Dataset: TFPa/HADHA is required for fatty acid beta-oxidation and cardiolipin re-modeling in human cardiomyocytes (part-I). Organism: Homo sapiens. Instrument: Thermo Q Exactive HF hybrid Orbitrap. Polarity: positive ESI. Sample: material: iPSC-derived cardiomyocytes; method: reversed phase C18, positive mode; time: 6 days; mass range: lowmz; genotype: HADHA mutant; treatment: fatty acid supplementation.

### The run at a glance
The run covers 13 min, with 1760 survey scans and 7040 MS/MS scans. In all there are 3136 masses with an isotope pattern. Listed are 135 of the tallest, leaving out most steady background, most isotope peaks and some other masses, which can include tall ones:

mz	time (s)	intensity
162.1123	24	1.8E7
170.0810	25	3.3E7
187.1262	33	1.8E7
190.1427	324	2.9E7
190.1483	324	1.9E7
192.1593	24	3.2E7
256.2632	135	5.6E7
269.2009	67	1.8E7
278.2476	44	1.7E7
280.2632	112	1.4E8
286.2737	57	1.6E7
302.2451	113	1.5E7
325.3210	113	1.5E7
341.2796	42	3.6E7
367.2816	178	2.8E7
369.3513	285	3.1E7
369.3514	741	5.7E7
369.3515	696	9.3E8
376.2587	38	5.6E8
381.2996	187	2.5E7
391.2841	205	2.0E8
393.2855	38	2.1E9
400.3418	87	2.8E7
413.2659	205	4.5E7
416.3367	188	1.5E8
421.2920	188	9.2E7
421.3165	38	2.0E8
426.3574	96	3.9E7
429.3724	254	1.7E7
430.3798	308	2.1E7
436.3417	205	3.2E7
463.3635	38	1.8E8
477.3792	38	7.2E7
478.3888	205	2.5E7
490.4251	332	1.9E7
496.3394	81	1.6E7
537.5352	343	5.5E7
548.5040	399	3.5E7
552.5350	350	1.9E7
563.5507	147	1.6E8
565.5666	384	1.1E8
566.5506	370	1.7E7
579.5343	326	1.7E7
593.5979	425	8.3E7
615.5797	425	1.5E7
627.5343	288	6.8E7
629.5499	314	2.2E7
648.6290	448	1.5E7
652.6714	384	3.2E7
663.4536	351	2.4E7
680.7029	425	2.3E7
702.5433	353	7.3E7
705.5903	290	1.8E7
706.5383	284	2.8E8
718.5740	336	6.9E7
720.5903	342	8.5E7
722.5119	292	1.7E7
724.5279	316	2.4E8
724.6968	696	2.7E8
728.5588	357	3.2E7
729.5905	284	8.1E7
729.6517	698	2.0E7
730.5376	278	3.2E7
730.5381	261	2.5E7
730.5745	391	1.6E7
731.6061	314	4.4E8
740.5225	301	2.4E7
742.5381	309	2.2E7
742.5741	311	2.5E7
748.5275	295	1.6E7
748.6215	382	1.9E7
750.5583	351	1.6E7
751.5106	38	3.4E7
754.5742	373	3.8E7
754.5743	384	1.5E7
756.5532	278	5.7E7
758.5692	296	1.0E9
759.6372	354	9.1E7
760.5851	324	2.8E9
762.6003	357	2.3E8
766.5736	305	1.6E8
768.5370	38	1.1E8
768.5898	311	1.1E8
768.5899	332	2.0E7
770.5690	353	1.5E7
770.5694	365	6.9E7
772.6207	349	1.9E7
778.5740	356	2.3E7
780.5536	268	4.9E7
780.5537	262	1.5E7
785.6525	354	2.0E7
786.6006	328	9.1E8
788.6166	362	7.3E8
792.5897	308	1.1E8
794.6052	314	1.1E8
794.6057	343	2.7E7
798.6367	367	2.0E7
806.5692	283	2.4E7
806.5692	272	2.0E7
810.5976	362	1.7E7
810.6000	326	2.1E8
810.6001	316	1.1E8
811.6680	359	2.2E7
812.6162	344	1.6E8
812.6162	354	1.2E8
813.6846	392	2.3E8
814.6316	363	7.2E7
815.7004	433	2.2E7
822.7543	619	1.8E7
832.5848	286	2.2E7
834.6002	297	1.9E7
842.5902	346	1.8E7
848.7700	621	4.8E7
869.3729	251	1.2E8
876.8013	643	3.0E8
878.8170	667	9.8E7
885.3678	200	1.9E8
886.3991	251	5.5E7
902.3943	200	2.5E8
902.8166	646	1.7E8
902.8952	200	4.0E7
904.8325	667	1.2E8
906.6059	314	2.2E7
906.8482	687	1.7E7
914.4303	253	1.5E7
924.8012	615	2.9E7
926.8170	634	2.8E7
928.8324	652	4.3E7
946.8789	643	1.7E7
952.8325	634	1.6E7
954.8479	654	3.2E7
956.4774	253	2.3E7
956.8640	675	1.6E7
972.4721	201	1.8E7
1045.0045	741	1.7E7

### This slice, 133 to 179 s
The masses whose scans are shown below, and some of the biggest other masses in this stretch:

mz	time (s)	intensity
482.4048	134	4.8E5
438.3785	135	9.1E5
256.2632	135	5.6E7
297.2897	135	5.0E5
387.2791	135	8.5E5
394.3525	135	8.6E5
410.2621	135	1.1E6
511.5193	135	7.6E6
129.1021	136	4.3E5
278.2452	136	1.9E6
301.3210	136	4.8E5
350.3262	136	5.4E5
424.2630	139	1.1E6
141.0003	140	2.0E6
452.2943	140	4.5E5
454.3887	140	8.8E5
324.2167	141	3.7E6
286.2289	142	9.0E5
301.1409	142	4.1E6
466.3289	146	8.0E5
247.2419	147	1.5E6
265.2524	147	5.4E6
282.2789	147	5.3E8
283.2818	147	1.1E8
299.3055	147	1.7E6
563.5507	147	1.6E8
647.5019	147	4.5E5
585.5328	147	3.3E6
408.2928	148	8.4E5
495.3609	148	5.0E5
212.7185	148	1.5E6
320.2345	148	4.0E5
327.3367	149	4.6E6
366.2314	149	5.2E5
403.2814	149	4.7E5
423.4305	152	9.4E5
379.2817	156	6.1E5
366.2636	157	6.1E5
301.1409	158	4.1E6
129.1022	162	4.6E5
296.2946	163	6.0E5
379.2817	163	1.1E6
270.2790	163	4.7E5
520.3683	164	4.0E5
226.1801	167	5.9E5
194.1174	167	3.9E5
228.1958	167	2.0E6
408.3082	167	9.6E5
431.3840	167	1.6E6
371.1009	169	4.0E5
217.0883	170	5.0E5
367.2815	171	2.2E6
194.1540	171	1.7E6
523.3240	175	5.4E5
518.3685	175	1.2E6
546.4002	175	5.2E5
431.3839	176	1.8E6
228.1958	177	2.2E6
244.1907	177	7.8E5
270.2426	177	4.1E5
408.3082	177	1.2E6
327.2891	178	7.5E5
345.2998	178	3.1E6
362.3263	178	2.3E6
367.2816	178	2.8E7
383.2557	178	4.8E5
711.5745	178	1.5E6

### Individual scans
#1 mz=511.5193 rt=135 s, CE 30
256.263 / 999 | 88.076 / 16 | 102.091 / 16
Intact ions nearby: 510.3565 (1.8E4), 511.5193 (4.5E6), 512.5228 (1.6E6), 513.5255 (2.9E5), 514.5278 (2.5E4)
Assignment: Ion formula C32H67N2O2+; adduct and structure open. Likely class: Fatty Acyls.
Peak formulas, by exact mass:
- 256.263 = C16H34NO+

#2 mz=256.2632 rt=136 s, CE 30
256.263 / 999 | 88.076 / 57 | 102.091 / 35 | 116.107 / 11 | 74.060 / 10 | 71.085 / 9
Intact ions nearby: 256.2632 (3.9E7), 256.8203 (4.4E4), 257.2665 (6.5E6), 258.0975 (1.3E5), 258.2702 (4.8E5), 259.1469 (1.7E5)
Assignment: Formula C16H33NO, ion [M+H]+. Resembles Palmitamide (CCCCCCCCCCCCCCCC(N)=O) but not peak for peak; possibly an isomer. Chain isomers are possible. Compound class: Lipids and lipid-like molecules / Fatty Acyls.
Peak formulas, by exact mass:
- 71.085 = C5H11+
- 74.060 = C3H8NO+
- 88.076 = C4H10NO+
- 102.091 = C5H12NO+
- 116.107 = C6H14NO+
- 256.263 = C16H34NO+ precursor

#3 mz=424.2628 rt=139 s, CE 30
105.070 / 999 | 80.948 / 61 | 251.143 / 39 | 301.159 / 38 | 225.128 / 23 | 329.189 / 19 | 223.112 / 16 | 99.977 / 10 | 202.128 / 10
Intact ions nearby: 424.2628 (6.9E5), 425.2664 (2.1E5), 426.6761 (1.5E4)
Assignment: Ion formula C30H34NO+; adduct and structure open.
Peak formulas, by exact mass:
- 105.070 = C8H9+
Structure candidates for C30H30O [M+NH4]+, most likely first:
- 2,4,5-tris(1-phenylethyl)phenol, CC(c1ccccc1)c1cc(C(C)c2ccccc2)c(C(C)c2ccccc2)cc1O: 0.23
- 2,3,6-tris(1-phenylethyl)phenol, CC(c1ccccc1)c1ccc(C(C)c2ccccc2)c(C(C)c2ccccc2)c1O: 0.14
- 2,4,6-tris(1-phenylethyl)phenol, CC(c1ccccc1)c1cc(C(C)c2ccccc2)c(O)c(C(C)c2ccccc2)c1: 0.08
- 2,3,5-tris(1-phenylethyl)phenol, CC(c1ccccc1)c1cc(O)c(C(C)c2ccccc2)c(C(C)c2ccccc2)c1: 0.05
- 3,4,5-tris(1-phenylethyl)phenol, CC(c1ccccc1)c1cc(O)cc(C(C)c2ccccc2)c1C(C)c1ccccc1: 0.04
- not listed: 0.46

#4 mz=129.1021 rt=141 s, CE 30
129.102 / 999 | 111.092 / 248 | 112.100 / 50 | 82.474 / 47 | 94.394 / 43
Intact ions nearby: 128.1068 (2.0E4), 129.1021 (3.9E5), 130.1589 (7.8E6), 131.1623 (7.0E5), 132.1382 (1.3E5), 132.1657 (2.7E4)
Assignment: Ion C6H13N2O+, likely [M+H]+ of C6H12N2O; structure open.
Peak formulas, by exact mass:
- 111.092 = C6H11N2+ (H2O lost)
- 129.102 = C6H13N2O+ precursor

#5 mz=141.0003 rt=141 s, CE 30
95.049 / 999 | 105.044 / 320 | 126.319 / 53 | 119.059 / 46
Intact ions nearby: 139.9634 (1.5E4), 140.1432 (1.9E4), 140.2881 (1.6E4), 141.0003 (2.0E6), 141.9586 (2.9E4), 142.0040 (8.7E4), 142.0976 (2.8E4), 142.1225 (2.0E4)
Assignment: Ion formula C6H5O2S+; adduct and structure open. A better scan would help confirm this. Some main peaks are unassigned, so the spectrum may be mixed.

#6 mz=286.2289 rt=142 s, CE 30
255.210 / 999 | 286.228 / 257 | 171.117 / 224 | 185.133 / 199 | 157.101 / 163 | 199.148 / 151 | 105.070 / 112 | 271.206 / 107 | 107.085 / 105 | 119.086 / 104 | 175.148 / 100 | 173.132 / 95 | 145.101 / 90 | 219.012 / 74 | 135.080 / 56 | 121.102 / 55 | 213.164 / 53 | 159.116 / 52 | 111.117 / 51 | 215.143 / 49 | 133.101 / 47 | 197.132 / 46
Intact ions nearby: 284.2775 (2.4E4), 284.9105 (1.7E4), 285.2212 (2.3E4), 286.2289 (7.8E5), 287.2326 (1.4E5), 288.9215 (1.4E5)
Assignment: Small ions: 173.132 C13H17+, 171.117 C13H15+, 159.116 C12H15+, 145.101 C11H13+, 121.102 C9H13+, 119.086 C9H11+, 111.117 C8H15+, 107.085 C8H11+, 105.070 C8H9+. No formula scored well. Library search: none.

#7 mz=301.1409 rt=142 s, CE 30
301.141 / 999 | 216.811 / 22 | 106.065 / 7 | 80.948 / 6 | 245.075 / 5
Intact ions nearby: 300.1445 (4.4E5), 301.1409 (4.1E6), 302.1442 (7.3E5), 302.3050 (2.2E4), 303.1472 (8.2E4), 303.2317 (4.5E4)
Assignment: Ion formula C16H22NaO4+; adduct and structure open. This ion alone may not settle the call.

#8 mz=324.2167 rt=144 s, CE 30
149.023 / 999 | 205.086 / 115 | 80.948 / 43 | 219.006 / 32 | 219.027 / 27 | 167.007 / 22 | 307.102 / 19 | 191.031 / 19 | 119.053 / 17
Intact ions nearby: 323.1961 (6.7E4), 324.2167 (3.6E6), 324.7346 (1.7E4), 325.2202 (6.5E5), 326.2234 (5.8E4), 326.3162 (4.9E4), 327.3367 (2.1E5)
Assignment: Ion C18H30NO4+, likely [M+NH4]+ of C18H26O4; structure open. Likely class: Benzene and substituted derivatives.
Peak formulas, by exact mass:
- 149.023 = C8H5O3+
Structure candidates for C18H26O4 [M+NH4]+, most likely first:
- 1-O-butyl 2-O-hexyl benzene-1,2-dicarboxylate, CCCCCCOC(=O)c1ccccc1C(=O)OCCCC: 0.12
- not listed: 0.88

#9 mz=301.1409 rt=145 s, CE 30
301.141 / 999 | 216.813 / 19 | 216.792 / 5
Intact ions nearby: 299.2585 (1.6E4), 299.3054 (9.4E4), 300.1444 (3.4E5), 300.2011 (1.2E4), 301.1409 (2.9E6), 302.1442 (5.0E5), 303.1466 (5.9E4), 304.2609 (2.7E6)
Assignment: Ion formula C16H22NaO4+; adduct and structure open. This ion alone may not settle the call.

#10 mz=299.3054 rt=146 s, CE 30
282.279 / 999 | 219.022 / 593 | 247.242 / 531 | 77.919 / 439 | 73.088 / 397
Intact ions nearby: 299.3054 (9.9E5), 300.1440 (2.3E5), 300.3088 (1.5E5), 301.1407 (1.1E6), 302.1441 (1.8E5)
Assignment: Tentative composition C18H39N2O+. Some main peaks are unassigned, so the spectrum may be mixed.

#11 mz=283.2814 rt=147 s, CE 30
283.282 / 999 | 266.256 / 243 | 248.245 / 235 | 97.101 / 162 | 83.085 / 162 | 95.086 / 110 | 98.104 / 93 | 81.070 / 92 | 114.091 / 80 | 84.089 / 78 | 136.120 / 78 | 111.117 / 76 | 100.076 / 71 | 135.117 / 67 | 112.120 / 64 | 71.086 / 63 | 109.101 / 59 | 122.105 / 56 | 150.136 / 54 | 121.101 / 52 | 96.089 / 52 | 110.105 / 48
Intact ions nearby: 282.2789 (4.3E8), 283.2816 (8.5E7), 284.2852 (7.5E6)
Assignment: Ion formula C18H36NO+; adduct and structure open. Likely class: Fatty Acyls. The selected precursor is its M+1 isotope peak.

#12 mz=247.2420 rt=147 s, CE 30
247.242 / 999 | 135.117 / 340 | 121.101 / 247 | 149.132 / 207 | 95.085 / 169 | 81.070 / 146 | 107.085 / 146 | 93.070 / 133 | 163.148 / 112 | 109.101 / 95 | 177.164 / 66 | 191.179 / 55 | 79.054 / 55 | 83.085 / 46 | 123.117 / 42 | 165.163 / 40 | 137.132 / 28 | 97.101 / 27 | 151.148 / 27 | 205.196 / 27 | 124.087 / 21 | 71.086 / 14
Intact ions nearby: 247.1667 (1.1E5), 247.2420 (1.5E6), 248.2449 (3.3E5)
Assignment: Ion formula C18H31+; adduct and structure open. May be an in-source fragment.
Peak formulas, by exact mass:
- 71.086 = C5H11+
- 79.054 = C6H7+
- 81.070 = C6H9+
- 83.085 = C6H11+
- 93.070 = C7H9+
- 95.085 = C7H11+
- 97.101 = C7H13+
- 107.085 = C8H11+
- 109.101 = C8H13+
- 121.101 = C9H13+
- 123.117 = C9H15+
- 135.117 = C10H15+
- 137.132 = C10H17+
- 149.132 = C11H17+ (C7H14 lost)
- 151.148 = C11H19+ (C7H12 lost)
- 163.148 = C12H19+ (C6H12 lost)
- 165.163 = C12H21+ (C6H10 lost)
- 177.164 = C13H21+ (C5H10 lost)
- 191.179 = C14H23+ (C4H8 lost)
- 205.196 = C15H25+ (C3H6 lost)
- 247.242 = C18H31+ precursor

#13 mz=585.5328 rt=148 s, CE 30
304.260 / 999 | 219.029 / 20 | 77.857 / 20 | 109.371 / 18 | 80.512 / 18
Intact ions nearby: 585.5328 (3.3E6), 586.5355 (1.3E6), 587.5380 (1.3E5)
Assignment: Elutes with scan 10, and together they fit one molecule, C18H35NO, as [M+NH4]+ there and [2M+Na]+ here. So this ion is probably C36H70N2NaO2+.
Peak formulas, by exact mass:
- 304.260 = C18H35NNaO+

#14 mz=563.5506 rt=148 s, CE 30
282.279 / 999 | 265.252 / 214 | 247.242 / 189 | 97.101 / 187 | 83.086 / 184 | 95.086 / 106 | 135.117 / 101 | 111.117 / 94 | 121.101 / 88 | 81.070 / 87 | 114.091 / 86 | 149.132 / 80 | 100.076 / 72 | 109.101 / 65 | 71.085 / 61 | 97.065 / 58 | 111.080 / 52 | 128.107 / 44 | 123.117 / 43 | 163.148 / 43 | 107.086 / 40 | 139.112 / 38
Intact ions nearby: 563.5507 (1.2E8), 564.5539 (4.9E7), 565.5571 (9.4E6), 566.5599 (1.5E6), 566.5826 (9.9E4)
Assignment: Elutes with scan 10, and together they fit one molecule, C18H35NO, as [M+NH4]+ there and [2M+H]+ here. That would make the ion C36H71N2O2+.
Peak formulas, by exact mass:
- 71.085 = C5H11+
- 81.070 = C6H9+
- 83.086 = C6H11+
- 95.086 = C7H11+
- 97.065 = C6H9O+
- 97.101 = C7H13+
- 100.076 = C5H10NO+
- 107.086 = C8H11+
- 109.101 = C8H13+
- 111.080 = C7H11O+
- 111.117 = C8H15+
- 114.091 = C6H12NO+
- 121.101 = C9H13+
- 123.117 = C9H15+
- 128.107 = C7H14NO+
- 135.117 = C10H15+
- 149.132 = C11H17+
- 163.148 = C12H19+
- 247.242 = C18H31+
- 265.252 = C18H33O+
- 282.279 = C18H36NO+

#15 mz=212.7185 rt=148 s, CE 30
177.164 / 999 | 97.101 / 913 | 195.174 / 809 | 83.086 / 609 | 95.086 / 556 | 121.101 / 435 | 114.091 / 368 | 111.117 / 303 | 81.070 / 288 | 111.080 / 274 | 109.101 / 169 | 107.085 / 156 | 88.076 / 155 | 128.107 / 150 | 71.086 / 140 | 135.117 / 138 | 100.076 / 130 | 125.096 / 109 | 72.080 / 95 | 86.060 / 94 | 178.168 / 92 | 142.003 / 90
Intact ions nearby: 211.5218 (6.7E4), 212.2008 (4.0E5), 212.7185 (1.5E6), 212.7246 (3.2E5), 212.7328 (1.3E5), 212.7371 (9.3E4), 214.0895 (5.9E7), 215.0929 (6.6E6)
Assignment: No formula scored well. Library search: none.

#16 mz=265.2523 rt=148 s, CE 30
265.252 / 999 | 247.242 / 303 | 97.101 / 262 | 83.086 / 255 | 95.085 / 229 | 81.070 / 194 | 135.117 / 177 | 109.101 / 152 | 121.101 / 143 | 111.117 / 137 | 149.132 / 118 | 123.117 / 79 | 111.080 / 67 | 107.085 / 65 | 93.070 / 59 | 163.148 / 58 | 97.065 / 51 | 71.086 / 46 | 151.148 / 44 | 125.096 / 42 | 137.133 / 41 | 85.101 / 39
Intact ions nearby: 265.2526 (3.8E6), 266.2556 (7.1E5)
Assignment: Ion formula C18H33O+; adduct and structure open. Likely class: Fatty Acyls.
Peak formulas, by exact mass:
- 71.086 = C5H11+
- 81.070 = C6H9+
- 83.086 = C6H11+
- 85.101 = C6H13+
- 93.070 = C7H9+
- 95.085 = C7H11+
- 97.065 = C6H9O+
- 97.101 = C7H13+
- 107.085 = C8H11+
- 109.101 = C8H13+
- 111.080 = C7H11O+
- 111.117 = C8H15+
- 121.101 = C9H13+
- 123.117 = C9H15+
- 125.096 = C8H13O+
- 135.117 = C10H15+
- 137.133 = C10H17+
- 149.132 = C11H17+
- 151.148 = C11H19+
- 163.148 = C12H19+
- 247.242 = C18H31+ (H2O lost)
- 265.252 = C18H33O+ precursor

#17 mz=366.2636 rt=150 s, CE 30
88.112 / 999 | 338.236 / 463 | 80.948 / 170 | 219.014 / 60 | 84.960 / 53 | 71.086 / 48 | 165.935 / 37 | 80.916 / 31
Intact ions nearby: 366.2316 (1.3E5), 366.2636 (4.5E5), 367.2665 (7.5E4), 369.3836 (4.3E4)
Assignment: Tentative composition C21H36NO4+. A better scan would help confirm this.
Peak formulas, by exact mass:
- 71.086 = C5H11+
- 88.112 = C5H14N+

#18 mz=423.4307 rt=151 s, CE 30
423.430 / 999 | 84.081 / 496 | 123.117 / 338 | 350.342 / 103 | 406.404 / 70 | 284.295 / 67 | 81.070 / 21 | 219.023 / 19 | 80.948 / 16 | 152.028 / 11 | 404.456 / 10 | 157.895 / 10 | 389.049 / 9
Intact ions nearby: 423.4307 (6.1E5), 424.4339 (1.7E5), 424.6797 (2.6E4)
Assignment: [M+H]+ of C27H54N2O; probably N-(2,2,6,6-tetramethylpiperidin-4-yl)octadecanamide, CCCCCCCCCCCCCCCCCC(=O)NC1CC(C)(C)NC(C)(C)C1 or a near isomer. Likely class: Fatty Acyls.
Peak formulas, by exact mass:
- 81.070 = C6H9+
- 84.081 = C5H10N+
- 123.117 = C9H15+
- 284.295 = C18H38NO+
- 350.342 = C23H44NO+ (C4H11N lost)
- 406.404 = C27H52NO+ (NH3 lost)
- 423.430 = C27H55N2O+ precursor

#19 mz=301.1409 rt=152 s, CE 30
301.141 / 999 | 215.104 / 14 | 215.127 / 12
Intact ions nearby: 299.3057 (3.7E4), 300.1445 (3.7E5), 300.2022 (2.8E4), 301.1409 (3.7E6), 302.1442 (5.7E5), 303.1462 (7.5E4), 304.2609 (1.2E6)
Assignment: Tentatively Dibutyl phthalate, CCCCOC(=O)c1ccccc1C(=O)OCCCC or a related isomer (C16H22O4, [M+Na]+). Likely class: Benzene and substituted derivatives. This ion alone may not settle the call.
Peak formulas, by exact mass:
- 215.104 = C12H16NaO2+ (C4H6O2 lost)
- 301.141 = C16H22NaO4+ precursor

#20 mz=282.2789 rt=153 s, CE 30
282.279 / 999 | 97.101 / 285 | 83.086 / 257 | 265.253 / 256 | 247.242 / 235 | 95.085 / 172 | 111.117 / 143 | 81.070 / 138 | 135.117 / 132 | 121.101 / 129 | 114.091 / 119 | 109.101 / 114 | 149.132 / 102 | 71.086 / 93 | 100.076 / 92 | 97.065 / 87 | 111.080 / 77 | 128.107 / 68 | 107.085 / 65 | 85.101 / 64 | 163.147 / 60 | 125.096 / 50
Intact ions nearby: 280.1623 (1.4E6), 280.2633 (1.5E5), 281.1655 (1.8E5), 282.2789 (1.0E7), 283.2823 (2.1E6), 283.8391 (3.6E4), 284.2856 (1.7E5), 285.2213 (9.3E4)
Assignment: Elutes with scan 10, and the two masses fit one molecule, C18H35NO, as [M+NH4]+ there and [M+H]+ here. Lipid FA 18:1 amide (C18H35NO, [M+H]+), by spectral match. The chain is known only by its carbons and double bonds.
Peak formulas, by exact mass:
- 81.070 = C6H9+
- 83.086 = C6H11+
- 85.101 = C6H13+
- 95.085 = C7H11+
- 97.065 = C6H9O+
- 97.101 = C7H13+
- 100.076 = C5H10NO+
- 107.085 = C8H11+
- 109.101 = C8H13+
- 111.080 = C7H11O+
- 111.117 = C8H15+
- 114.091 = C6H12NO+
- 121.101 = C9H13+
- 125.096 = C8H13O+
- 128.107 = C7H14NO+
- 135.117 = C10H15+
- 149.132 = C11H17+
- 247.242 = C18H31+ (H2O + NH3 lost)
- 265.253 = C18H33O+ (NH3 lost)
- 282.279 = C18H36NO+ precursor

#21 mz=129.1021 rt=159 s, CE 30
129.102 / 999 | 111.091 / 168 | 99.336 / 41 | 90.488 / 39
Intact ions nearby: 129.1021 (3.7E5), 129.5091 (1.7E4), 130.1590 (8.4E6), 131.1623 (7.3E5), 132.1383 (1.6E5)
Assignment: Ion C6H13N2O+, likely [M+H]+ of C6H12N2O; structure open. A better scan would help confirm this.
Peak formulas, by exact mass:
- 111.091 = C6H11N2+ (H2O lost)
- 129.102 = C6H13N2O+ precursor
Structure candidates for C6H12N2O [M+H]+, most likely first:
- N-(3,4,5,6-tetrahydro-2H-azepin-7-yl)hydroxylamine, ONC1=NCCCCC1: 0.08
- 1-oxido-4-aza-1-azoniabicyclo[2.2.2]octane, [O-][N+]12CCN(CC1)CC2: 0.05
- not listed: 0.87

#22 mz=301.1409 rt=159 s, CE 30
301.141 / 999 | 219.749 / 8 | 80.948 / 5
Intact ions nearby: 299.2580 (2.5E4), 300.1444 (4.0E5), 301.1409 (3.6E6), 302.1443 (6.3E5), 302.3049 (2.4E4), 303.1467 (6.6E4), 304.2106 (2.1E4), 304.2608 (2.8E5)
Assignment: Ion formula C16H22NaO4+; adduct and structure open. This ion alone may not settle the call.

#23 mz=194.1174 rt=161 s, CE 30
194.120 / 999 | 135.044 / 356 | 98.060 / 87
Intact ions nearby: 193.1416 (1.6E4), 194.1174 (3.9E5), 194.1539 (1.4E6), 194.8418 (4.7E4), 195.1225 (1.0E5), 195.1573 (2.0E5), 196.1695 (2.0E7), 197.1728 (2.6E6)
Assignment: Ion formula C11H16NO2+; adduct and structure open.
Peak formulas, by exact mass:
- 98.060 = C5H8NO+ (C6H8O lost)
- 135.044 = C8H7O2+ (C3H9N lost)

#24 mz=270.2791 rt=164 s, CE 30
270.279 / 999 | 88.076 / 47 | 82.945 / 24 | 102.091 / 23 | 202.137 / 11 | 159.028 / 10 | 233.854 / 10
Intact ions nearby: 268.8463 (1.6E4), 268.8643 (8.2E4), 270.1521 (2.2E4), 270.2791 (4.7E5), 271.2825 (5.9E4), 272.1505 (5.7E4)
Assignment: Ion formula C17H36NO+; adduct and structure open.
Peak formulas, by exact mass:
- 88.076 = C4H10NO+
- 102.091 = C5H12NO+
- 270.279 = C17H36NO+ precursor
Structure candidates for C17H35NO [M+H]+, most likely first:
- Capsi-amide, CC(=O)NCCCCCCCCCCCCC(C)C: 0.31
- 4-tridecylmorpholine, CCCCCCCCCCCCCN1CCOCC1: 0.09
- 4-(10-methyldodecyl)morpholine, CCC(C)CCCCCCCCCN1CCOCC1: 0.08
- not listed: 0.52

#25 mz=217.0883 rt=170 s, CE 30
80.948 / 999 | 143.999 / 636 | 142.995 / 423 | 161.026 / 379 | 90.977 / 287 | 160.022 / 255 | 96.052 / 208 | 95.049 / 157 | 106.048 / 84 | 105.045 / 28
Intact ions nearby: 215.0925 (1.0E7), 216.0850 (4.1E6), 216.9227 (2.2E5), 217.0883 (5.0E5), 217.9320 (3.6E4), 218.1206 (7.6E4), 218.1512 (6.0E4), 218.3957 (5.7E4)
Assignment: Losses from the precursor: C4H8 to 161.026. Small ions: 95.049 C6H7O+. No formula scored well. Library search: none.

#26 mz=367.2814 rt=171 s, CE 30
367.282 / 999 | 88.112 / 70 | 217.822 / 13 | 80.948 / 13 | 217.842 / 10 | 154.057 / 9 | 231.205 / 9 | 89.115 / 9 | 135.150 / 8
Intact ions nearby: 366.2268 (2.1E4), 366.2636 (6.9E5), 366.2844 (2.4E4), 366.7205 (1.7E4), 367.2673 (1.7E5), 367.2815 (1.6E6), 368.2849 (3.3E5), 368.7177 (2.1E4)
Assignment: Ion formula C20H40NaO4+; adduct and structure open. This ion alone may not settle the call.

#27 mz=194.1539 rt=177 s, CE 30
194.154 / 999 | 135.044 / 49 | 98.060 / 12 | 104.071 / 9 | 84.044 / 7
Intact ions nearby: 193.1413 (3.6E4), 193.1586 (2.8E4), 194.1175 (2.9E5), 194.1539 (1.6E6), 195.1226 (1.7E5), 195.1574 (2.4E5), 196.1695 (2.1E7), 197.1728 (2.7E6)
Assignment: Ion formula C12H20NO+; adduct and structure open. May be an in-source fragment.

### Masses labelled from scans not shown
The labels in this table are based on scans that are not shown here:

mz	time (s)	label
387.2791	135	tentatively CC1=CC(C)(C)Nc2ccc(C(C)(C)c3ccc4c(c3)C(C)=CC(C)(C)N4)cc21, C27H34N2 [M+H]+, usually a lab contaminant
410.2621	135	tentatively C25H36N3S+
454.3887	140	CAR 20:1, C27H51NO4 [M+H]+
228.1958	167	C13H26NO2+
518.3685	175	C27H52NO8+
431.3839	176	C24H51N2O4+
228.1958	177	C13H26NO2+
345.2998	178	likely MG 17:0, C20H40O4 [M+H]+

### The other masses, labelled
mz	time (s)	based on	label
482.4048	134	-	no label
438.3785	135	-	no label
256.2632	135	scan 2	tentatively Palmitamide or an isomer, C16H33NO [M+H]+, usually a lab contaminant
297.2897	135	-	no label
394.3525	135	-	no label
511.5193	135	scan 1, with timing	probably [2M+H]+ of the molecule that gives 256.2632 (tentatively Palmitamide or an isomer), usually a lab contaminant
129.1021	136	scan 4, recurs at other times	probably C6H12N2O [M+H]+ (perhaps background, or a peak's tail)
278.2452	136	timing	probably [M+Na]+ of the molecule that gives 256.2632 (tentatively Palmitamide or an isomer), usually a lab contaminant
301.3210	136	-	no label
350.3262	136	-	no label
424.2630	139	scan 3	C30H34NO+
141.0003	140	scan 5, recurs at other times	probably C6H5O2S+ (the spectrum may be mixed) (perhaps background, or a peak's tail)
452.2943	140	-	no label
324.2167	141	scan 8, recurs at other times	probably C18H26O4 [M+NH4]+ (perhaps background, or a peak's tail)
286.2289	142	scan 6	no label
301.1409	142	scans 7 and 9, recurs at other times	probably C16H22NaO4+ (perhaps background, or a peak's tail)
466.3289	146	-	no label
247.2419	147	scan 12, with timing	C18H31+, probably an in-source fragment of the molecule that gives 282.2789 (putatively FA 18:1 amide), usually a lab contaminant
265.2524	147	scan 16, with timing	probably [M+H-NH3]+ of the molecule that gives 282.2789 (putatively FA 18:1 amide), usually a lab contaminant
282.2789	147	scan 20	putatively FA 18:1 amide, C18H35NO [M+H]+, usually a lab contaminant
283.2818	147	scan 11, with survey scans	probably an isotope peak of 282.2789
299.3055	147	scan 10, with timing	probably [M+NH4]+ of the molecule that gives 282.2789 (putatively FA 18:1 amide), usually a lab contaminant
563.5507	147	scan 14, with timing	probably [2M+H]+ of the molecule that gives 282.2789 (putatively FA 18:1 amide), usually a lab contaminant
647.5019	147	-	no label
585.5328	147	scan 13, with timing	probably [2M+Na]+ of the molecule that gives 282.2789 (putatively FA 18:1 amide), usually a lab contaminant
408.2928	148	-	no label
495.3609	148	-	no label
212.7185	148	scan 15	no label
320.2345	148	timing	probably [M+K]+ of the molecule that gives 282.2789 (putatively FA 18:1 amide), usually a lab contaminant
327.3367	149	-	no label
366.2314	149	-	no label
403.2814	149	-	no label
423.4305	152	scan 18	likely N-(2,2,6,6-tetramethylpiperidin-4-yl)octadecanamide or an isomer, C27H54N2O [M+H]+, usually a lab contaminant
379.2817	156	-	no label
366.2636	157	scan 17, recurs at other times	tentatively C21H36NO4+ (perhaps background, or a peak's tail)
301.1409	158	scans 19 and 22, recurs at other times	tentatively Dibutyl phthalate or an isomer, C16H22O4 [M+Na]+, usually a lab contaminant (perhaps background, or a peak's tail)
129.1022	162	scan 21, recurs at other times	probably C6H12N2O [M+H]+ (perhaps background, or a peak's tail)
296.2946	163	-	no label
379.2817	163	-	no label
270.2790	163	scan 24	C17H36NO+
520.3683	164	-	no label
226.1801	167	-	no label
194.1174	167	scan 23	C11H16NO2+
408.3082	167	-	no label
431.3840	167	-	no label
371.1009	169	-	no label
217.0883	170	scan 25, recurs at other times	no label (perhaps background, or a peak's tail)
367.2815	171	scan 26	probably C20H40NaO4+
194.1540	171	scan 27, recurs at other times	probably C12H20NO+ (perhaps background, or a peak's tail)
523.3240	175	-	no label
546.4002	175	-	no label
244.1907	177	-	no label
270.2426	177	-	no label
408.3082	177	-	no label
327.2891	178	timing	probably [M+H-H2O]+ of the molecule that gives 345.2998 (likely MG 17:0)
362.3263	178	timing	probably [M+NH4]+ of the molecule that gives 345.2998 (likely MG 17:0)
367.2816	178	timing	probably [M+Na]+ of the molecule that gives 345.2998 (likely MG 17:0)
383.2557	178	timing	probably [M+K]+ of the molecule that gives 345.2998 (likely MG 17:0)
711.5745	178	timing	probably [2M+Na]+ of the molecule that gives 345.2998 (likely MG 17:0)

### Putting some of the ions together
- At 135 s, 3 masses probably come from one molecule, tentatively Palmitamide or an isomer (C16H33NO), usually a lab contaminant: 256.2632 [M+H]+, 278.2452 [M+Na]+ and 511.5193 [2M+H]+.
- At 147 s, 7 masses probably come from one molecule, putatively FA 18:1 amide (C18H35NO), usually a lab contaminant: 282.2789 [M+H]+, 299.3055 [M+NH4]+, 320.2345 [M+K]+, 563.5507 [2M+H]+, 585.5328 [2M+Na]+, 265.2524 [M+H-NH3]+ and 247.2419 fragment.
- At 178 s, 6 masses probably come from one molecule, likely MG 17:0 (C20H40O4): 345.2998 [M+H]+, 367.2816 [M+Na]+, 362.3263 [M+NH4]+, 383.2557 [M+K]+, 327.2891 [M+H-H2O]+ and 711.5745 [2M+Na]+.